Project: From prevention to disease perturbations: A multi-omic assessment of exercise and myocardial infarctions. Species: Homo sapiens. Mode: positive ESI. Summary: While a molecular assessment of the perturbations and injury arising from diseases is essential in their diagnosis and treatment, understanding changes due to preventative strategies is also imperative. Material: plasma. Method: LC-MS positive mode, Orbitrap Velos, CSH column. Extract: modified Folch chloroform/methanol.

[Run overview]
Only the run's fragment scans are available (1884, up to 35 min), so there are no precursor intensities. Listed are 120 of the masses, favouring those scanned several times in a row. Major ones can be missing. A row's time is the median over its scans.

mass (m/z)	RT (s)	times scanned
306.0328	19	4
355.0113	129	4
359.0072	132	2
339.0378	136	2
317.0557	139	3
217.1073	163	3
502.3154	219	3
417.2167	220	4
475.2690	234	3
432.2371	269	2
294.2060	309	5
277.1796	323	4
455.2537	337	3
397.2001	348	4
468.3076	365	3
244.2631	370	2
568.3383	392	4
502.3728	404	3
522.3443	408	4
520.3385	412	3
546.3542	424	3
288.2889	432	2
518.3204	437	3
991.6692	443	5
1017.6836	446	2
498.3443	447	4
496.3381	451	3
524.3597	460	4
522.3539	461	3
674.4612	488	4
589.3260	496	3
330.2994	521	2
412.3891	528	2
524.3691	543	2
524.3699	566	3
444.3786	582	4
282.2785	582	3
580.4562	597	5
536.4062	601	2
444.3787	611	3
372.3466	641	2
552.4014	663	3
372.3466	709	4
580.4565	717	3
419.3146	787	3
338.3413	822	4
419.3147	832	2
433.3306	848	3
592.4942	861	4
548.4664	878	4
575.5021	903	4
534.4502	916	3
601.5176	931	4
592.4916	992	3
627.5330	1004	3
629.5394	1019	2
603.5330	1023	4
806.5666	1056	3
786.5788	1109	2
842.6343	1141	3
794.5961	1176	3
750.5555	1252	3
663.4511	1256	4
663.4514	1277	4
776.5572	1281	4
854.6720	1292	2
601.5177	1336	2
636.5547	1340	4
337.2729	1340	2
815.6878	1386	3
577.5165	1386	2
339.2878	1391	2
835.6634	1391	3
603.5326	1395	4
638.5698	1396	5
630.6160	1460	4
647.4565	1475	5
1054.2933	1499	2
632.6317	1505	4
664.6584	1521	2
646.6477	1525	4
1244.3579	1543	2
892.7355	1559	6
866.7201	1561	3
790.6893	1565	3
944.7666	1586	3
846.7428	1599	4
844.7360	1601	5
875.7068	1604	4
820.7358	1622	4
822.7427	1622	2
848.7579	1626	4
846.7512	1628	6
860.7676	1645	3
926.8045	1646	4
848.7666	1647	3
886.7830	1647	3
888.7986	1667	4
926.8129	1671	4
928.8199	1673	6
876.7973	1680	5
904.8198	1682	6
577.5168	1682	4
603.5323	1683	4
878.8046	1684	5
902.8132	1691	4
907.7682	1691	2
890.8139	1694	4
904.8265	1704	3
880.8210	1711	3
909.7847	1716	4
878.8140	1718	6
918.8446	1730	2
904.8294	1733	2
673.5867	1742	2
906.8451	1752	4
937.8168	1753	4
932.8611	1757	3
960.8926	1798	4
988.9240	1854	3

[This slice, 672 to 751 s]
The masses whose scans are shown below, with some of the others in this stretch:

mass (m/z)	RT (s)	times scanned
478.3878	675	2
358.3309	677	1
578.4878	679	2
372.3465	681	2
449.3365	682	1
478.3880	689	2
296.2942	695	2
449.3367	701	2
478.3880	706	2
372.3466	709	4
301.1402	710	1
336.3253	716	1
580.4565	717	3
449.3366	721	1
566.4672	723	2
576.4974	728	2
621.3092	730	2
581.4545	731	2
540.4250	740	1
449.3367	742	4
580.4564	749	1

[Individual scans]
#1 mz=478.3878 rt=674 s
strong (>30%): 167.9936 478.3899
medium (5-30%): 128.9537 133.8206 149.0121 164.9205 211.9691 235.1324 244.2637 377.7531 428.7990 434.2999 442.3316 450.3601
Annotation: Ion formula probably C29H52NO4+. This scan alone may not settle the call.

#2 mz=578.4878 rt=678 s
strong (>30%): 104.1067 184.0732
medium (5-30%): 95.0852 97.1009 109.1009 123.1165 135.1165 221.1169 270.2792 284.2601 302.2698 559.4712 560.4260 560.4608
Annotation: Small ions: 135.1165 C10H15+, 123.1165 C9H15+, 109.1009 C8H13+, 104.1067 C5H14NO+, 97.1009 C7H13+, 95.0852 C7H11+. Commonly read as 104.1067 (choline), though other structures fit.

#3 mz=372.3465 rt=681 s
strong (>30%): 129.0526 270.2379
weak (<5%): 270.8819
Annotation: Ion formula probably C22H46NO3+. Much of the strong signal is not assigned to this ion.

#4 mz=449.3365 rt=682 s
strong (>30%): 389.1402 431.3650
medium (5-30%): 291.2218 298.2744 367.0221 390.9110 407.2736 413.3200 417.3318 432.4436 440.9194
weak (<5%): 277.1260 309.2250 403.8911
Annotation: Ion formula probably C26H45N2O4+. This scan alone may not settle the call. Much of the strong signal is not assigned to this ion.

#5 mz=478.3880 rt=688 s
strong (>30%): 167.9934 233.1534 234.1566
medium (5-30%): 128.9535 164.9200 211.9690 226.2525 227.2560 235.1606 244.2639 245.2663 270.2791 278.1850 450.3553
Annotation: Ion formula probably C29H52NO4+. This scan alone may not settle the call.

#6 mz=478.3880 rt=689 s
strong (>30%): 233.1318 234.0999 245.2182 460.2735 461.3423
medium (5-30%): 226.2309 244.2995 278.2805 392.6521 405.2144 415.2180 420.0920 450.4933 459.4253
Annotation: Ion formula probably C29H52NO4+. Much of the strong signal is not assigned to this ion.

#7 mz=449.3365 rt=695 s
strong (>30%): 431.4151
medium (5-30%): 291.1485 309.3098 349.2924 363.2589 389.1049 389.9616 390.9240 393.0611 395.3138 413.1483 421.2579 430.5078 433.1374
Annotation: Ion formula probably C26H45N2O4+. This scan alone may not settle the call. Much of the strong signal is not assigned to this ion.

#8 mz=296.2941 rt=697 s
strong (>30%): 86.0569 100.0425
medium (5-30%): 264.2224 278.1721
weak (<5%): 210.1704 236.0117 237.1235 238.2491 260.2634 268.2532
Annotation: Ion formula probably C19H38NO+. This scan alone may not settle the call.

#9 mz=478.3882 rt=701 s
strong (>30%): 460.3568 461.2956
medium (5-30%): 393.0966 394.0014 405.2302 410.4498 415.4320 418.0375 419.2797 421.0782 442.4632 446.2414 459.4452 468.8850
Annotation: Ion formula probably C29H52NO4+. Much of the strong signal is not assigned to this ion.

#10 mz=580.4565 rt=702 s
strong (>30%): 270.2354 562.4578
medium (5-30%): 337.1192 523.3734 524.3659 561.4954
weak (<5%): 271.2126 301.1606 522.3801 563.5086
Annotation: Ion formula probably C34H62NO6+. This scan alone may not settle the call.

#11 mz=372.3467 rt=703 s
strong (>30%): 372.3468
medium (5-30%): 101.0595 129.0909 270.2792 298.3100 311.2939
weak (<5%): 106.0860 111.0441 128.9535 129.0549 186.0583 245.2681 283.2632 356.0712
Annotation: Ion formula probably C22H46NO3+. This scan alone may not settle the call. Estimated probability 0.78.
Peak assignments:
101.0595: C5H9O2+
106.0860: C4H12NO2+
111.0441: C6H7O2+
129.0549: C6H9O3+
129.0909: C7H13O2+
270.2792: C17H36NO+
283.2632: C18H35O2+
298.3100: C19H40NO+
311.2939: C20H39O2+
372.3468: precursor

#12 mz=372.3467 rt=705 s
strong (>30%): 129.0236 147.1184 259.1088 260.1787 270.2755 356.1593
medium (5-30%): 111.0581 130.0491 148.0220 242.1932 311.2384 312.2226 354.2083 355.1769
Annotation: Ion formula probably C22H46NO3+. This scan alone may not settle the call. Much of the strong signal is not assigned to this ion.

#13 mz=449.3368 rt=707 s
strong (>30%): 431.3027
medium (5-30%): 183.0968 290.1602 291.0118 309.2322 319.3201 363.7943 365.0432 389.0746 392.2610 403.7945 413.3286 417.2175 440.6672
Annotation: Ion formula probably C26H45N2O4+. This scan alone may not settle the call. Estimated probability 0.80.
Peak assignments:
431.3027: C26H41NO4+•

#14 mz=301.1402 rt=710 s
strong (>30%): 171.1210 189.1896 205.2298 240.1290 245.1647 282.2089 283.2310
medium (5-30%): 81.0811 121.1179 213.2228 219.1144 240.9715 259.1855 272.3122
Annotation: Ion formula C16H22NaO4+; adduct and structure open. This scan alone may not settle the call.

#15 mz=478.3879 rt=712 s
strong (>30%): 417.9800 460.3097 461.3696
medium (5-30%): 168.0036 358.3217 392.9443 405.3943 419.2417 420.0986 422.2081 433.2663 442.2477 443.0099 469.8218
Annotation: Ion formula probably C29H52NO4+. Much of the strong signal is not assigned to this ion.

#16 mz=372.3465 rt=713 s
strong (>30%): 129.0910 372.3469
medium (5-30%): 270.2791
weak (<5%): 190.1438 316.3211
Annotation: Ion formula probably C22H46NO3+. This scan alone may not settle the call. Estimated probability 0.78.
Peak assignments:
129.0910: C7H13O2+
270.2791: C17H36NO+
372.3469: precursor

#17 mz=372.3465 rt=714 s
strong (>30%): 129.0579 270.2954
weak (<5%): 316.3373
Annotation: Ion formula probably C22H46NO3+. This scan alone may not settle the call.

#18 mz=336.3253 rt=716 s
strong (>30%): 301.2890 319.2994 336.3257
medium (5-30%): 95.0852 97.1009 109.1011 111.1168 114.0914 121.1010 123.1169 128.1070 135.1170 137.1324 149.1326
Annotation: Ion formula C22H42NO+; adduct and structure open. Estimated probability 0.98.
Peak assignments:
95.0852: C7H11+
97.1009: C7H13+
109.1011: C8H13+
111.1168: C8H15+
114.0914: C6H12NO+
121.1010: C9H13+
123.1169: C9H15+
128.1070: C7H14NO+
135.1170: C10H15+
137.1324: C10H17+
149.1326: C11H17+
301.2890: C22H37+
319.2994: C22H39O+
336.3257: precursor

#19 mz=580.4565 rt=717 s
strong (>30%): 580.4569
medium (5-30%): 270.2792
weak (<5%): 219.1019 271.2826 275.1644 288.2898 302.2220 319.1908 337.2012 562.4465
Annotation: Ion formula probably C34H62NO6+. This scan alone may not settle the call. Estimated probability 0.74.
Peak assignments:
270.2792: C17H36NO+
337.2012: C19H29O5+
562.4465: C34H60NO5+
580.4569: precursor

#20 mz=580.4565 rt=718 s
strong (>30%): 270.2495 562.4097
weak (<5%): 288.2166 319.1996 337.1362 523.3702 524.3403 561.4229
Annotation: Ion formula probably C34H62NO6+. This scan alone may not settle the call. Much of the strong signal is not assigned to this ion.

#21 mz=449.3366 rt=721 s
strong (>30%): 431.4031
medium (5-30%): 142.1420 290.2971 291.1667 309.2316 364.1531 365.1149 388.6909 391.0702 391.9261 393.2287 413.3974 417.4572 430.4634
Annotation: Ion formula probably C26H45N2O4+. This scan alone may not settle the call. Much of the strong signal is not assigned to this ion.

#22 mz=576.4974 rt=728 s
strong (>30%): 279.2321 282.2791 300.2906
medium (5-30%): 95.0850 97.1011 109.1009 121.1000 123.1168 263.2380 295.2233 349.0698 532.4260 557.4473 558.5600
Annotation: Ion formula probably C36H66NO4+. Estimated probability 0.88.
Peak assignments:
95.0850: C7H11+
97.1011: C7H13+
109.1009: C8H13+
123.1168: C9H15+
279.2321: C18H31O2+
282.2791: C18H36NO+
300.2906: C18H38NO2+

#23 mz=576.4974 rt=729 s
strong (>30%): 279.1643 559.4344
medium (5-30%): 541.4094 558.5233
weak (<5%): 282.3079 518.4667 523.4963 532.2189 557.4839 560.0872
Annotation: Ion formula probably C36H66NO4+. This scan alone may not settle the call. Much of the strong signal is not assigned to this ion.

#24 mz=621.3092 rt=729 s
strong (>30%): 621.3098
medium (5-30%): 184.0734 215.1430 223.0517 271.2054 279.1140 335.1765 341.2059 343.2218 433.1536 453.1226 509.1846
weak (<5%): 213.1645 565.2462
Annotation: Mass differences fit C4H8 to 565.2462.

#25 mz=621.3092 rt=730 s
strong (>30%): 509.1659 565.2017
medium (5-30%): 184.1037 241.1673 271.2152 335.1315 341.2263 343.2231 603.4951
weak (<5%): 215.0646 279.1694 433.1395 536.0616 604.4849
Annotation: Ion formula C33H51O7P2+; adduct and structure open. This scan alone may not settle the call. Much of the strong signal is not assigned to this ion.

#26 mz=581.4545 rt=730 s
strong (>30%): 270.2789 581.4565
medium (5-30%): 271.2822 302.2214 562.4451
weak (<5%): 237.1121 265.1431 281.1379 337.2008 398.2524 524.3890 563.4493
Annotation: Ion formula probably C36H62NaO4+. This ion alone may not settle the call.

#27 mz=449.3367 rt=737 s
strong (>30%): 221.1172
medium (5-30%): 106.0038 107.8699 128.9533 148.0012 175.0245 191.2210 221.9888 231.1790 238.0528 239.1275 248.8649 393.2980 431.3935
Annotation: Ion formula probably C26H45N2O4+. Estimated probability 0.56.
Peak assignments:
221.1172: C13H17O3+
239.1275: C13H19O4+
393.2980: C24H41O4+

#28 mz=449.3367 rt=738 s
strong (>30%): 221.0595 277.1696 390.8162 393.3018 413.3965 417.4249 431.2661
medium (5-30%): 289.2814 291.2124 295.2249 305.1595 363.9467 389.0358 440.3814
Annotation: Ion formula probably C26H45N2O4+. This scan alone may not settle the call. Much of the strong signal is not assigned to this ion.

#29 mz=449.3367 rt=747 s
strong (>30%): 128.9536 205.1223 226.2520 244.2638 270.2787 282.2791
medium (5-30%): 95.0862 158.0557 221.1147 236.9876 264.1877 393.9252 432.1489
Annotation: Ion formula probably C26H45N2O4+. Estimated probability 0.56. Likely class: Benzopyrans.
Peak assignments:
95.0862: C7H11+
205.1223: C13H17O2+
226.2520: C15H32N+
244.2638: C15H34NO+
270.2787: C17H36NO+
282.2791: C18H36NO+
Ranked candidates for C26H41NO4 [M+NH4]+:
CC=C(CCCCCCCCCCC1(C)CCc2c(C)c(O)c(C)c(C)c2O1)[N+](=O)[O-], p=13%
CCC(=CCCCCCCCCCC1(C)CCc2c(C)c(O)c(C)c(C)c2O1)[N+](=O)[O-], p=8%
Cc1c(C)c2c(c(C)c1O)CCC(C)(CCCCCCCCCCCC=C[N+](=O)[O-])O2, p=7%
CCCCCCCCCC(=CCCC1(C)CCc2c(C)c(O)c(C)c(C)c2O1)[N+](=O)[O-], p=5%
CCCC(=CCCCCCCCCC1(C)CCc2c(C)c(O)c(C)c(C)c2O1)[N+](=O)[O-], p=4%
none of these, p=63%

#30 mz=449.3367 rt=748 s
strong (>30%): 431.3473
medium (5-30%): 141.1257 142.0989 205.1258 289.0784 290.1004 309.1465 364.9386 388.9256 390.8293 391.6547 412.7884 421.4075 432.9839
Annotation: Ion formula probably C26H45N2O4+. This scan alone may not settle the call. Much of the strong signal is not assigned to this ion.

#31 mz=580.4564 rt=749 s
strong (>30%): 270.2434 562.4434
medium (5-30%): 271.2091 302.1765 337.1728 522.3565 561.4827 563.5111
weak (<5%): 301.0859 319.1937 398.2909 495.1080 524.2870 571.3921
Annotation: Ion formula C34H62NO6+; adduct and structure open. Estimated probability 0.92.
Peak assignments:
270.2434: C16H32NO2+
398.2909: C22H40NO5+

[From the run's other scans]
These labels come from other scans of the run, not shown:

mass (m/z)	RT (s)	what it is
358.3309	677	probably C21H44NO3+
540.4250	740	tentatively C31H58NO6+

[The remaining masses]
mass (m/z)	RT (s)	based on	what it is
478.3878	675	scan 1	tentatively C29H52NO4+
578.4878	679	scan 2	unknown
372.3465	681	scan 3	tentatively C22H46NO3+ (the spectrum may be mixed)
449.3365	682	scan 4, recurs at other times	tentatively C26H45N2O4+ (the spectrum may be mixed) (perhaps background, or a peak's tail)
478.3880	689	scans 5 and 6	tentatively C29H52NO4+
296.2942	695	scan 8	tentatively C19H38NO+
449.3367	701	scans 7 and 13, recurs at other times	tentatively C26H45N2O4+ (the spectrum may be mixed) (perhaps background, or a peak's tail)
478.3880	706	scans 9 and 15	tentatively C29H52NO4+ (the spectrum may be mixed)
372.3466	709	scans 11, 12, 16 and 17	tentatively C22H46NO3+
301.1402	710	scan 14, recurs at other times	probably C16H22NaO4+ (perhaps background, or a peak's tail)
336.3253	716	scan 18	C22H42NO+
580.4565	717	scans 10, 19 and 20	tentatively C34H62NO6+
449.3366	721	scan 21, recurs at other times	tentatively C26H45N2O4+ (the spectrum may be mixed) (perhaps background, or a peak's tail)
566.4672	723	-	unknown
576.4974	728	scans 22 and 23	tentatively C36H66NO4+
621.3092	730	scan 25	probably C33H51O7P2+ (the spectrum may be mixed)
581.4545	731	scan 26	tentatively C36H62NaO4+
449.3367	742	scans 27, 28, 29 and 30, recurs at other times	tentatively C26H45N2O4+ (perhaps background, or a peak's tail)
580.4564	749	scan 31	C34H62NO6+